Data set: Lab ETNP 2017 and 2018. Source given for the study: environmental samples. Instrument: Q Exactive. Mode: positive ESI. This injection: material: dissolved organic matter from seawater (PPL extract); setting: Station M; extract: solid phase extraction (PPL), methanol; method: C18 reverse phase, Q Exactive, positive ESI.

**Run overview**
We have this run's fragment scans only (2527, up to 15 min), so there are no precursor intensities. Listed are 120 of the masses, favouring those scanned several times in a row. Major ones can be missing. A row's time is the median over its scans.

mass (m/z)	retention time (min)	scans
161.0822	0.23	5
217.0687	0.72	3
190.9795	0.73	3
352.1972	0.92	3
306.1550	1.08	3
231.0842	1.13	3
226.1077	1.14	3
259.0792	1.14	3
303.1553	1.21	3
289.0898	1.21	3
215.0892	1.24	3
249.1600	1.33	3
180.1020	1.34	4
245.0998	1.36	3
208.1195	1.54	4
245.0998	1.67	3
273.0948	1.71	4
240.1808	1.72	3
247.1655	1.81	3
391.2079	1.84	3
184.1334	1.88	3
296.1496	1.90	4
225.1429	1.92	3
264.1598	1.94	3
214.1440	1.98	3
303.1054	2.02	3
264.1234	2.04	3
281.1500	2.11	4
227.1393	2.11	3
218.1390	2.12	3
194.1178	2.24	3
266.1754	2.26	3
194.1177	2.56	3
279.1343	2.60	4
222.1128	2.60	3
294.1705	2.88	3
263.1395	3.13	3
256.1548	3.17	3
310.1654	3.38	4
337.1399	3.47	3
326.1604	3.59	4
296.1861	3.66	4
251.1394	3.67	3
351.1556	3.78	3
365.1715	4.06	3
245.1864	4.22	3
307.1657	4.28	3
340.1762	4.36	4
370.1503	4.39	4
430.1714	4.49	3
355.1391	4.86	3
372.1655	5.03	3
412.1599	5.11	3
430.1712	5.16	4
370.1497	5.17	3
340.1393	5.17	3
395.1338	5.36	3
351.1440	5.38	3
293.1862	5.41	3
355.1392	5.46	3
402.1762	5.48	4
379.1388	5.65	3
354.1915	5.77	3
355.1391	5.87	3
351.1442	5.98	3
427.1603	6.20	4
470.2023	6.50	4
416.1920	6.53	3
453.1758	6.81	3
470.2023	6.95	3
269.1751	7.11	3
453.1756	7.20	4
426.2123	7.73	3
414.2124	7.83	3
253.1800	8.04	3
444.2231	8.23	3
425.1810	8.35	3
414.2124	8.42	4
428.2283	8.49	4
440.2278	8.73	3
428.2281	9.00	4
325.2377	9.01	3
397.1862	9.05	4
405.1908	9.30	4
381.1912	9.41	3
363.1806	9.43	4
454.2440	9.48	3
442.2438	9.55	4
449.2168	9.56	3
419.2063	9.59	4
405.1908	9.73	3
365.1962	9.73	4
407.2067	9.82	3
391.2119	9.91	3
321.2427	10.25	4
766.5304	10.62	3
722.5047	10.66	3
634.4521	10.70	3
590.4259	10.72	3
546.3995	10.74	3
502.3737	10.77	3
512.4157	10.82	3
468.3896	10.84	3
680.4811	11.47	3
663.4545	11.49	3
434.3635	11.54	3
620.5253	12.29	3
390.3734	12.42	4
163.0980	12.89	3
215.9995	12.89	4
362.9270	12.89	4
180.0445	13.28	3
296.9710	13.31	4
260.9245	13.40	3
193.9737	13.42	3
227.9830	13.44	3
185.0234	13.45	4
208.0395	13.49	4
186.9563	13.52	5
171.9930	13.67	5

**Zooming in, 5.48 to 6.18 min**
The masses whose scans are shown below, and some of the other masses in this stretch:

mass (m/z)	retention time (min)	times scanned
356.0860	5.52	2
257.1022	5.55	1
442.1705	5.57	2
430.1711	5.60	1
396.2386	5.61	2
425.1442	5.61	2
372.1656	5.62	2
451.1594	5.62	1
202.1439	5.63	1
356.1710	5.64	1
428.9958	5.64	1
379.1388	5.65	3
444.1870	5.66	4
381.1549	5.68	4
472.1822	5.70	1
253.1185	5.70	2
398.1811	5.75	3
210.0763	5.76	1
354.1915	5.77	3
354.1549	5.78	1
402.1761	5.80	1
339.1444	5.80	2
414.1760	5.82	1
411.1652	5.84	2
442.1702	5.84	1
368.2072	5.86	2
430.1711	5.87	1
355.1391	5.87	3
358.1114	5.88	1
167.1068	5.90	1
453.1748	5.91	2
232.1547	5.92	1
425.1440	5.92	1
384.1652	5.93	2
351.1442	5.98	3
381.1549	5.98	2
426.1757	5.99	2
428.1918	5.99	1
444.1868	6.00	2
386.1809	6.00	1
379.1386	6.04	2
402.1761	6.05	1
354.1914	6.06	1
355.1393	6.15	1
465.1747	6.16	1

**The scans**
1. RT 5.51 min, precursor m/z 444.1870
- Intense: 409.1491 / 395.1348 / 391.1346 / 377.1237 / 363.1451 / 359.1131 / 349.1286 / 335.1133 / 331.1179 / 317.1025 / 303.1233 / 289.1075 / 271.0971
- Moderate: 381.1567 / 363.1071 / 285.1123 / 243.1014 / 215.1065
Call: Composition C20H30NO10+; not identified further.
Peak formulas, by exact mass:
409.1491 C20H25O9+ (H2O + NH3 lost)
395.1348 C19H23O9+
377.1237 C19H21O8+
363.1451 C19H23O7+
363.1071 C18H19O8+
359.1131 C19H19O7+
349.1286 C18H21O7+
335.1133 C17H19O7+
331.1179 C18H19O6+
317.1025 C17H17O6+
303.1233 C17H19O5+
285.1123 C17H17O4+
243.1014 C15H15O3+
215.1065 C14H15O2+

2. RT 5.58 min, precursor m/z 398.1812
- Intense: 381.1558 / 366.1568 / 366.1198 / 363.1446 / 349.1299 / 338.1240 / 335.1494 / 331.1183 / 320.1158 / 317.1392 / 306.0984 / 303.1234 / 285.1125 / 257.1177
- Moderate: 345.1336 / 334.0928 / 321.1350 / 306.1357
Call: Composition C19H28NO8+; not identified further.
Peak formulas, by exact mass:
381.1558 C19H25O8+ (NH3 lost)
363.1446 C19H23O7+ (H2O + NH3 lost)
345.1336 C19H21O6+ (2 H2O + NH3 lost)
338.1240 C16H20NO7+ (C3H8O lost)
335.1494 C18H23O6+ (CH5NO2 lost)
331.1183 C18H19O6+
317.1392 C18H21O5+
303.1234 C17H19O5+
285.1125 C17H17O4+
257.1177 C16H17O3+

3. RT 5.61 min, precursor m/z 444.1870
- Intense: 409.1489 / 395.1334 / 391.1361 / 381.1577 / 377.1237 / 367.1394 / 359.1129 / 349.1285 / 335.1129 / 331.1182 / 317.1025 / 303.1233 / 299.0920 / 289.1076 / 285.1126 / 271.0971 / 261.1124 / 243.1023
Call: C20H30NO10+; most likely C20H26O10 as [M+NH4]+. No structure assigned.
Peak formulas, by exact mass:
409.1489 C20H25O9+ (H2O + NH3 lost)
395.1334 C19H23O9+
377.1237 C19H21O8+
367.1394 C18H23O8+ (C2H7NO2 lost)
359.1129 C19H19O7+
349.1285 C18H21O7+
335.1129 C17H19O7+
331.1182 C18H19O6+
317.1025 C17H17O6+
303.1233 C17H19O5+
299.0920 C17H15O5+
285.1126 C17H17O4+
261.1124 C15H17O4+
243.1023 C15H15O3+

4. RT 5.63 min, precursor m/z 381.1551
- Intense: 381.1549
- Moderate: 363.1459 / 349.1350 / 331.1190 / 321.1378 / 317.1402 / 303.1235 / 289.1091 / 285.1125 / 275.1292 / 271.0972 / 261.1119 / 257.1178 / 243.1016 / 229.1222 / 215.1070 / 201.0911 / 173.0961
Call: C19H25O8+; most likely C19H24O8 as [M+H]+. No structure assigned.
Peak formulas, by exact mass:
381.1549 precursor
331.1190 C18H19O6+
303.1235 C17H19O5+ (C2H6O3 lost)
285.1125 C17H17O4+
271.0972 C16H15O4+
261.1119 C15H17O4+
257.1178 C16H17O3+
243.1016 C15H15O3+
229.1222 C15H17O2+
215.1070 C14H15O2+
201.0911 C13H13O2+
173.0961 C12H13O+

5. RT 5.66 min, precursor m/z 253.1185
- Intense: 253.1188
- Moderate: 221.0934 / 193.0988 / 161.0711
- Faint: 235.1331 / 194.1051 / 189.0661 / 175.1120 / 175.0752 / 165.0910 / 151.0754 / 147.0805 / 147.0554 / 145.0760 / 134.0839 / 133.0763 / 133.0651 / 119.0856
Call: C12H17N2O4+; most likely C12H16N2O4 as [M+H]+. No structure assigned.
Peak formulas, by exact mass:
253.1188 precursor
194.1051 C10H14N2O2+•
189.0661 C10H9N2O2+
175.0752 C11H11O2+ (CH6N2O2 lost)
161.0711 C9H9N2O+ (C3H8O3 lost)
147.0805 C10H11O+
147.0554 C8H7N2O+
133.0763 C8H9N2+
133.0651 C9H9O+
Candidates for C12H16N2O4 [M+H]+, with the chance of each:
methyl 3-[5-(3-methoxy-3-oxopropyl)pyrazin-2-yl]propanoate, COC(=O)CCc1cnc(CCC(=O)OC)cn1 0.11
other 0.89

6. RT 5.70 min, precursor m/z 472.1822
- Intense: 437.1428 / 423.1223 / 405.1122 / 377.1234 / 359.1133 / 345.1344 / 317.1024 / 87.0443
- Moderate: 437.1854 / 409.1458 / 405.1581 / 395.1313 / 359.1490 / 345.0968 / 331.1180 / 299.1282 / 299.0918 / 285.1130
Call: Composition C21H30NO11+; not identified further.
Peak formulas, by exact mass:
377.1234 C19H21O8+
359.1490 C20H23O6+
359.1133 C19H19O7+
345.1344 C19H21O6+
345.0968 C18H17O7+
331.1180 C18H19O6+
299.1282 C18H19O4+
87.0443 C4H7O2+

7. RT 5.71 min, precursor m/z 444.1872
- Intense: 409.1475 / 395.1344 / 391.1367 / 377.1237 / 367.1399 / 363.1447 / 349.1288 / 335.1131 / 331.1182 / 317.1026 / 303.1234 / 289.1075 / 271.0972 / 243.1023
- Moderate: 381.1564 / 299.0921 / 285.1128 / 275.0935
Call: C20H30NO10+; most likely C20H26O10 as [M+NH4]+. No structure assigned.
Peak formulas, by exact mass:
395.1344 C19H23O9+
377.1237 C19H21O8+
367.1399 C18H23O8+ (C2H7NO2 lost)
363.1447 C19H23O7+
349.1288 C18H21O7+
335.1131 C17H19O7+
331.1182 C18H19O6+
317.1026 C17H17O6+
303.1234 C17H19O5+
299.0921 C17H15O5+
285.1128 C17H17O4+
243.1023 C15H15O3+

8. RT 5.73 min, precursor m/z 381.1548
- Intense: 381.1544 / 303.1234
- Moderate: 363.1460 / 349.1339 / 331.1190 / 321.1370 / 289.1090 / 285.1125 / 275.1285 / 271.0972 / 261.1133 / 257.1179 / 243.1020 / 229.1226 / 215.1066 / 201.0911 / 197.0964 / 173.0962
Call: C19H25O8+; most likely C19H24O8 as [M+H]+. No structure assigned.
Peak formulas, by exact mass:
381.1544 precursor
331.1190 C18H19O6+
303.1234 C17H19O5+ (C2H6O3 lost)
285.1125 C17H17O4+
275.1285 C16H19O4+
271.0972 C16H15O4+
261.1133 C15H17O4+
257.1179 C16H17O3+
243.1020 C15H15O3+
229.1226 C15H17O2+
215.1066 C14H15O2+
201.0911 C13H13O2+
197.0964 C14H13O+
173.0962 C12H13O+

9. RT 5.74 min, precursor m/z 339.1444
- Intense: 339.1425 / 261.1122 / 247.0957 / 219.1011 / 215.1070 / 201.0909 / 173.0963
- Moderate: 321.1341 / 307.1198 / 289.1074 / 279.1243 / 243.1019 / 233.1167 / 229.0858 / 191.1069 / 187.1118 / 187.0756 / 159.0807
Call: C17H23O7+; most likely C17H22O7 as [M+H]+. No structure assigned.
Peak formulas, by exact mass:
339.1425 precursor
321.1341 C17H21O6+ (H2O lost)
289.1074 C16H17O5+
261.1122 C15H17O4+ (C2H6O3 lost)
243.1019 C15H15O3+
233.1167 C14H17O3+
229.0858 C14H13O3+
219.1011 C13H15O3+
215.1070 C14H15O2+
201.0909 C13H13O2+
191.1069 C12H15O2+
187.1118 C13H15O+
187.0756 C12H11O2+
173.0963 C12H13O+
159.0807 C11H11O+

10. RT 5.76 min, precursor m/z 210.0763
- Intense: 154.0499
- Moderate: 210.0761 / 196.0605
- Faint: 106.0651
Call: C10H12NO4+; most likely C10H11NO4 as [M+H]+. No structure assigned.
Peak formulas, by exact mass:
210.0761 precursor
196.0605 C9H10NO4+ (CH2 lost)
154.0499 C7H8NO3+ (C3H4O lost)

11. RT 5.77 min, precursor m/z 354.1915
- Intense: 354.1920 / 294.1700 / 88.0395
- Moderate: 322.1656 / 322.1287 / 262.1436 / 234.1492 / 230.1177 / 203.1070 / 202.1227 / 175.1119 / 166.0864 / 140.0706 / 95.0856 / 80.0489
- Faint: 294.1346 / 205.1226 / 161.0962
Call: C18H28NO6+; most likely C18H27NO6 as [M+H]+. No structure assigned.
Peak formulas, by exact mass:
354.1920 precursor
322.1656 C17H24NO5+ (CH4O lost)
294.1700 C16H24NO4+ (C2H4O2 lost)
294.1346 C15H20NO5+ (C3H8O lost)
262.1436 C15H20NO3+ (C3H8O3 lost)
234.1492 C14H20NO2+
205.1226 C13H17O2+
203.1070 C13H15O2+
202.1227 C13H16NO+
175.1119 C12H15O+
166.0864 C9H12NO2+
161.0962 C11H13O+
140.0706 C7H10NO2+
95.0856 C7H11+
88.0395 C3H6NO2+
80.0489 C5H6N+
Candidates for C18H27NO6 [M+H]+, with the chance of each:
COC(=O)CC1C(C(C)=CC=CC(C)C(=O)OC)CNC1C(=O)OC (in silico) 0.14
other 0.86

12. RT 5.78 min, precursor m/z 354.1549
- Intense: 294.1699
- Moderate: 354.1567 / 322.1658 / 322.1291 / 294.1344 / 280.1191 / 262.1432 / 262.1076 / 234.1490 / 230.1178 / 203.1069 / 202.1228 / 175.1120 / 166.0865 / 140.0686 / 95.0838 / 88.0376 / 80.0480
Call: Composition C17H24NO7+; not identified further.
Peak formulas, by exact mass:
354.1567 precursor
322.1291 C16H20NO6+ (CH4O lost)
294.1344 C15H20NO5+ (C2H4O2 lost)
280.1191 C14H18NO5+ (C3H6O2 lost)
262.1432 C15H20NO3+ (C2H4O4 lost)
262.1076 C14H16NO4+ (C3H8O3 lost)
234.1490 C14H20NO2+
230.1178 C14H16NO2+
203.1069 C13H15O2+
202.1228 C13H16NO+
175.1120 C12H15O+
166.0865 C9H12NO2+

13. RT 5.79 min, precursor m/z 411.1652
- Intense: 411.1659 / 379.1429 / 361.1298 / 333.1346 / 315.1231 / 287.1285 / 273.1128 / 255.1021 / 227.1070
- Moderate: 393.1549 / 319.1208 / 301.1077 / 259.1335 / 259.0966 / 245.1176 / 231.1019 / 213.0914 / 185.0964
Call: Composition C20H27O9+; not identified further.
Peak formulas, by exact mass:
411.1659 precursor
393.1549 C20H25O8+ (H2O lost)
361.1298 C19H21O7+
333.1346 C18H21O6+ (C2H6O3 lost)
315.1231 C18H19O5+
301.1077 C17H17O5+
287.1285 C17H19O4+
273.1128 C16H17O4+
259.1335 C16H19O3+
259.0966 C15H15O4+
245.1176 C15H17O3+
231.1019 C14H15O3+
227.1070 C15H15O2+
213.0914 C14H13O2+
185.0964 C13H13O+

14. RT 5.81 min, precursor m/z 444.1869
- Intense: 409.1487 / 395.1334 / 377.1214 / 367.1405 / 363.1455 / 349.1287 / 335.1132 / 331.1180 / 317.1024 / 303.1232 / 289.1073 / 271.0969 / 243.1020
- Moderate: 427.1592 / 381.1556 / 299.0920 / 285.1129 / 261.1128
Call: Composition C20H30NO10+; not identified further.
Peak formulas, by exact mass:
427.1592 C20H27O10+ (NH3 lost)
409.1487 C20H25O9+ (H2O + NH3 lost)
395.1334 C19H23O9+
381.1556 C19H25O8+ (CH5NO2 lost)
349.1287 C18H21O7+
335.1132 C17H19O7+
331.1180 C18H19O6+
317.1024 C17H17O6+
303.1232 C17H19O5+
299.0920 C17H15O5+
285.1129 C17H17O4+
261.1128 C15H17O4+
243.1020 C15H15O3+

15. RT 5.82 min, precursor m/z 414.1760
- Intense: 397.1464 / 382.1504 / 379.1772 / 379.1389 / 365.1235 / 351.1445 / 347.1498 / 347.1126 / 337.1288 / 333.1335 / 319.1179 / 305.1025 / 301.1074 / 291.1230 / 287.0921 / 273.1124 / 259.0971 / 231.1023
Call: Composition C19H28NO9+; not identified further.
Peak formulas, by exact mass:
382.1504 C18H24NO8+ (CH4O lost)
379.1389 C19H23O8+ (H2O + NH3 lost)
365.1235 C18H21O8+
351.1445 C18H23O7+ (CH5NO2 lost)
347.1126 C18H19O7+
337.1288 C17H21O7+ (C2H7NO2 lost)
333.1335 C18H21O6+
319.1179 C17H19O6+
305.1025 C16H17O6+
301.1074 C17H17O5+
291.1230 C16H19O5+
287.0921 C16H15O5+
273.1124 C16H17O4+
231.1023 C14H15O3+

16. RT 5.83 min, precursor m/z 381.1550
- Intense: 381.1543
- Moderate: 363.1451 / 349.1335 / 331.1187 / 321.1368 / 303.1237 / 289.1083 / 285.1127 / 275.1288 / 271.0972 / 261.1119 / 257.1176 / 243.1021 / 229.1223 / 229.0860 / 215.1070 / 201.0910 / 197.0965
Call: C19H25O8+; most likely C19H24O8 as [M+H]+. No structure assigned.
Peak formulas, by exact mass:
381.1543 precursor
363.1451 C19H23O7+ (H2O lost)
331.1187 C18H19O6+
303.1237 C17H19O5+ (C2H6O3 lost)
289.1083 C16H17O5+ (C3H8O3 lost)
285.1127 C17H17O4+
275.1288 C16H19O4+
271.0972 C16H15O4+
261.1119 C15H17O4+
257.1176 C16H17O3+
243.1021 C15H15O3+
229.1223 C15H17O2+
229.0860 C14H13O3+
215.1070 C14H15O2+
201.0910 C13H13O2+
197.0965 C14H13O+

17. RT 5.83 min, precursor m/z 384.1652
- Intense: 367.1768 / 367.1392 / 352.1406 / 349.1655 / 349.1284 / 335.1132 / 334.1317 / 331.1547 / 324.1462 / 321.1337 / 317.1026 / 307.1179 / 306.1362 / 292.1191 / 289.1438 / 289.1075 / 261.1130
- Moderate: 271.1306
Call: Composition C18H26NO8+; not identified further.
Peak formulas, by exact mass:
367.1392 C18H23O8+ (NH3 lost)
352.1406 C17H22NO7+ (CH4O lost)
349.1284 C18H21O7+ (H2O + NH3 lost)
335.1132 C17H19O7+
321.1337 C17H21O6+ (CH5NO2 lost)
317.1026 C17H17O6+
307.1179 C16H19O6+ (C2H7NO2 lost)
292.1191 C15H18NO5+ (C3H8O3 lost)
289.1438 C17H21O4+ (CH5NO4 lost)
289.1075 C16H17O5+
261.1130 C15H17O4+

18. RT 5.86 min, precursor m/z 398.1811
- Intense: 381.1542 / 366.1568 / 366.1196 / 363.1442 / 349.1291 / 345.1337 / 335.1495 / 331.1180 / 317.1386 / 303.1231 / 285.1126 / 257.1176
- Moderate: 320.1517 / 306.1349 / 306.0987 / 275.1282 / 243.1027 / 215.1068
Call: Composition C19H28NO8+; not identified further.
Peak formulas, by exact mass:
381.1542 C19H25O8+ (NH3 lost)
363.1442 C19H23O7+ (H2O + NH3 lost)
349.1291 C18H21O7+
345.1337 C19H21O6+ (2 H2O + NH3 lost)
335.1495 C18H23O6+ (CH5NO2 lost)
331.1180 C18H19O6+
317.1386 C18H21O5+
306.1349 C16H20NO5+ (C3H8O3 lost)
303.1231 C17H19O5+
285.1126 C17H17O4+
275.1282 C16H19O4+
257.1176 C16H17O3+
215.1068 C14H15O2+

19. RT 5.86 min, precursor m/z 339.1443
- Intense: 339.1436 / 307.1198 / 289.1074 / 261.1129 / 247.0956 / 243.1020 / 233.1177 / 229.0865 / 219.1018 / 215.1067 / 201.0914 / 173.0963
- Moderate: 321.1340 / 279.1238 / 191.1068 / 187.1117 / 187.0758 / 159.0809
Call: Composition C17H23O7+; not identified further.
Peak formulas, by exact mass:
339.1436 precursor
321.1340 C17H21O6+ (H2O lost)
289.1074 C16H17O5+
279.1238 C15H19O5+ (C2H4O2 lost)
261.1129 C15H17O4+ (C2H6O3 lost)
243.1020 C15H15O3+
233.1177 C14H17O3+
229.0865 C14H13O3+
219.1018 C13H15O3+
215.1067 C14H15O2+
201.0914 C13H13O2+
191.1068 C12H15O2+
187.1117 C13H15O+
187.0758 C12H11O2+
173.0963 C12H13O+
159.0809 C11H11O+

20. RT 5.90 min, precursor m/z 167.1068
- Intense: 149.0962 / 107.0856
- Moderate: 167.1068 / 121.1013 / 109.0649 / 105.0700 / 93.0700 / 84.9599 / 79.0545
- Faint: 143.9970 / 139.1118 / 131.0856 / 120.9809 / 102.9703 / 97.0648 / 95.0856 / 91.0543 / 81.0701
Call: Composition C10H15O2+; not identified further.
Peak formulas, by exact mass:
167.1068 precursor
149.0962 C10H13O+ (H2O lost)
139.1118 C9H15O+ (CO lost)
131.0856 C10H11+ (2 H2O lost)
121.1013 C9H13+ (CH2O2 lost)
109.0649 C7H9O+ (C3H6O lost)
107.0856 C8H11+ (C2H4O2 lost)
105.0700 C8H9+ (C2H6O2 lost)
93.0700 C7H9+ (C3H6O2 lost)
81.0701 C6H9+ (C4H6O2 lost)
79.0545 C6H7+ (C4H8O2 lost)

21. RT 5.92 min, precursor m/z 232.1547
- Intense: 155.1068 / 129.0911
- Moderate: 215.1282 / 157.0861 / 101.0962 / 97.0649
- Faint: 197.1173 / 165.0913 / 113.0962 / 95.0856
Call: Composition C11H22NO4+; not identified further.
Peak formulas, by exact mass:
215.1282 C11H19O4+ (NH3 lost)
197.1173 C11H17O3+ (H2O + NH3 lost)
157.0861 C8H13O3+ (C3H9NO lost)
155.1068 C9H15O2+ (C2H7NO2 lost)
129.0911 C7H13O2+
113.0962 C7H13O+
101.0962 C6H13O+
97.0649 C6H9O+
95.0856 C7H11+

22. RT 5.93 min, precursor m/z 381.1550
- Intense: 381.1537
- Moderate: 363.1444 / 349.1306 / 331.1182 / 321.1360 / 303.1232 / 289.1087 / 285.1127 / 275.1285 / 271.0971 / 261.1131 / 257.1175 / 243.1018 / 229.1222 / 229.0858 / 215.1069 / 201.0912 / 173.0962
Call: Composition C19H25O8+; not identified further.
Peak formulas, by exact mass:
381.1537 precursor
363.1444 C19H23O7+ (H2O lost)
331.1182 C18H19O6+
303.1232 C17H19O5+ (C2H6O3 lost)
285.1127 C17H17O4+
275.1285 C16H19O4+
271.0971 C16H15O4+
261.1131 C15H17O4+
257.1175 C16H17O3+
243.1018 C15H15O3+
229.1222 C15H17O2+
229.0858 C14H13O3+
215.1069 C14H15O2+
201.0912 C13H13O2+
173.0962 C12H13O+

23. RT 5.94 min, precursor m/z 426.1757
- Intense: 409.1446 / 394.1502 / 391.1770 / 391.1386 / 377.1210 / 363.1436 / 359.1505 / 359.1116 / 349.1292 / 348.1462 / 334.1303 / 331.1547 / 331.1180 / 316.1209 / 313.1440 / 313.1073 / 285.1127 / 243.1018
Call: Composition C20H28NO9+; not identified further.
Peak formulas, by exact mass:
394.1502 C19H24NO8+ (CH4O lost)
391.1386 C20H23O8+ (H2O + NH3 lost)
363.1436 C19H23O7+ (CH5NO2 lost)
349.1292 C18H21O7+ (C2H7NO2 lost)
331.1547 C19H23O5+ (CH5NO4 lost)
331.1180 C18H19O6+
313.1440 C19H21O4+
313.1073 C18H17O5+
285.1127 C17H17O4+
243.1018 C15H15O3+

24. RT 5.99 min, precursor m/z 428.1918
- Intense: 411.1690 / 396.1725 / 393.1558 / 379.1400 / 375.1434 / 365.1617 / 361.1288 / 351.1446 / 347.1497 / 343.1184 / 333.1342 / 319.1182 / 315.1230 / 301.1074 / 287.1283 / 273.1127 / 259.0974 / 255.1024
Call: C20H30NO9+; most likely C20H26O9 as [M+NH4]+. No structure assigned.
Peak formulas, by exact mass:
393.1558 C20H25O8+ (H2O + NH3 lost)
379.1400 C19H23O8+
375.1434 C20H23O7+ (2 H2O + NH3 lost)
361.1288 C19H21O7+
351.1446 C18H23O7+ (C2H7NO2 lost)
347.1497 C19H23O6+
343.1184 C19H19O6+
333.1342 C18H21O6+
319.1182 C17H19O6+
315.1230 C18H19O5+
301.1074 C17H17O5+
287.1283 C17H19O4+

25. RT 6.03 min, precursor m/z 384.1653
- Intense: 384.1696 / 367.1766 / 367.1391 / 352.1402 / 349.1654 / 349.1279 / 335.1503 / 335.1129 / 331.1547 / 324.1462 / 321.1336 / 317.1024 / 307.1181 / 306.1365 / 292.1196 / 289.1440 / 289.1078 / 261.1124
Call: Composition C18H26NO8+; not identified further.
Peak formulas, by exact mass:
384.1696 precursor
367.1391 C18H23O8+ (NH3 lost)
352.1402 C17H22NO7+ (CH4O lost)
349.1279 C18H21O7+ (H2O + NH3 lost)
335.1129 C17H19O7+
321.1336 C17H21O6+ (CH5NO2 lost)
317.1024 C17H17O6+
307.1181 C16H19O6+ (C2H7NO2 lost)
289.1440 C17H21O4+ (CH5NO4 lost)
289.1078 C16H17O5+
261.1124 C15H17O4+

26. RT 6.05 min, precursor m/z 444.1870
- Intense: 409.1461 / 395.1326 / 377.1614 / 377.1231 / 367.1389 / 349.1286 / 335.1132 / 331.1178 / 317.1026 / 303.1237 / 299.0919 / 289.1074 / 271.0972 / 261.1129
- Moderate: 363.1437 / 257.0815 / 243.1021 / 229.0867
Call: C20H30NO10+; most likely C20H26O10 as [M+NH4]+. No structure assigned.
Peak formulas, by exact mass:
377.1231 C19H21O8+
367.1389 C18H23O8+ (C2H7NO2 lost)
363.1437 C19H23O7+
349.1286 C18H21O7+
335.1132 C17H19O7+
331.1178 C18H19O6+
317.1026 C17H17O6+
303.1237 C17H19O5+
299.0919 C17H15O5+
261.1129 C15H17O4+
243.1021 C15H15O3+
229.0867 C14H13O3+

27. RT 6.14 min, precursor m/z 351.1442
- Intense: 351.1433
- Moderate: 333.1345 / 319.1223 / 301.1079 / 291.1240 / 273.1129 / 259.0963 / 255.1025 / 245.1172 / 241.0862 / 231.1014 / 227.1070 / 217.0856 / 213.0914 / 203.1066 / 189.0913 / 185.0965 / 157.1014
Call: Composition C18H23O7+; not identified further.
Peak formulas, by exact mass:
351.1433 precursor
333.1345 C18H21O6+ (H2O lost)
301.1079 C17H17O5+
291.1240 C16H19O5+ (C2H4O2 lost)
273.1129 C16H17O4+ (C2H6O3 lost)
259.0963 C15H15O4+ (C3H8O3 lost)
255.1025 C16H15O3+
245.1172 C15H17O3+
241.0862 C15H13O3+
231.1014 C14H15O3+
227.1070 C15H15O2+
217.0856 C13H13O3+
213.0914 C14H13O2+
203.1066 C13H15O2+
189.0913 C12H13O2+
185.0965 C13H13O+
157.1014 C12H13+

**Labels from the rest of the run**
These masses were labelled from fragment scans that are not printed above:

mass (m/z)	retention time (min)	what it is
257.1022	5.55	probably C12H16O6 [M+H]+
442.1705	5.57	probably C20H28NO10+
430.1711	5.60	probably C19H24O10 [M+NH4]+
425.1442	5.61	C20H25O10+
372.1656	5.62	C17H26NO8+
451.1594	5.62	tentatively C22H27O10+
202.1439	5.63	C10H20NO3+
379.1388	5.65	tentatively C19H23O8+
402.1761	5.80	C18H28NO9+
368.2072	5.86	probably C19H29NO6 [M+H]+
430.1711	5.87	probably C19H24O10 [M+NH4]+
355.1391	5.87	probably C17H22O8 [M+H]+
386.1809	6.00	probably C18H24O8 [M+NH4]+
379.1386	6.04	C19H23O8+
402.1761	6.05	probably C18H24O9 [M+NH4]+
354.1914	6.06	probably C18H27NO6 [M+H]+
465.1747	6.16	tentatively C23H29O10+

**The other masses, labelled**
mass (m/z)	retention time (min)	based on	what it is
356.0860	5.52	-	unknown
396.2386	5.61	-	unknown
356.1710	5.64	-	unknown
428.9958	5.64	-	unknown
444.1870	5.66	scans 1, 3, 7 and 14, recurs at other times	probably C20H26O10 [M+NH4]+ (perhaps background, or a peak's tail)
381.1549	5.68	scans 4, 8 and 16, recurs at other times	probably C19H24O8 [M+H]+ (perhaps background, or a peak's tail)
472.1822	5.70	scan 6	C21H30NO11+
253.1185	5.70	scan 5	probably C12H16N2O4 [M+H]+
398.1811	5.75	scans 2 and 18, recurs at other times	C19H28NO8+ (perhaps background, or a peak's tail)
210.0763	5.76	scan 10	probably C10H11NO4 [M+H]+
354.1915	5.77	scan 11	probably C18H27NO6 [M+H]+
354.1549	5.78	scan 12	C17H24NO7+
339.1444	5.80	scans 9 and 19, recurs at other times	probably C17H22O7 [M+H]+ (perhaps background, or a peak's tail)
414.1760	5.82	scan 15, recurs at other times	C19H28NO9+ (perhaps background, or a peak's tail)
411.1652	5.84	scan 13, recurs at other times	C20H27O9+ (perhaps background, or a peak's tail)
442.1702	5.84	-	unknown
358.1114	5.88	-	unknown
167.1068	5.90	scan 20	C10H15O2+
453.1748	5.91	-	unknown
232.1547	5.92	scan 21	C11H22NO4+
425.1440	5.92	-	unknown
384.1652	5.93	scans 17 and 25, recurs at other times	C18H26NO8+ (perhaps background, or a peak's tail)
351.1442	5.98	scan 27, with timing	probably [M+H-H2O]+ of the molecule that gives 386.1809 (C18H24O8)
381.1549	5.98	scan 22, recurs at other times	C19H25O8+ (perhaps background, or a peak's tail)
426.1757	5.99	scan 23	C20H28NO9+
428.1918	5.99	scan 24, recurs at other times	probably C20H26O9 [M+NH4]+ (perhaps background, or a peak's tail)
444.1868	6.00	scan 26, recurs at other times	probably C20H26O10 [M+NH4]+ (perhaps background, or a peak's tail)
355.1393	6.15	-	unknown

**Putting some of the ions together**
- At 6.00 min, 2 masses probably come from one molecule, C18H24O8: 386.1809 [M+NH4]+ and 351.1442 [M+H-H2O]+.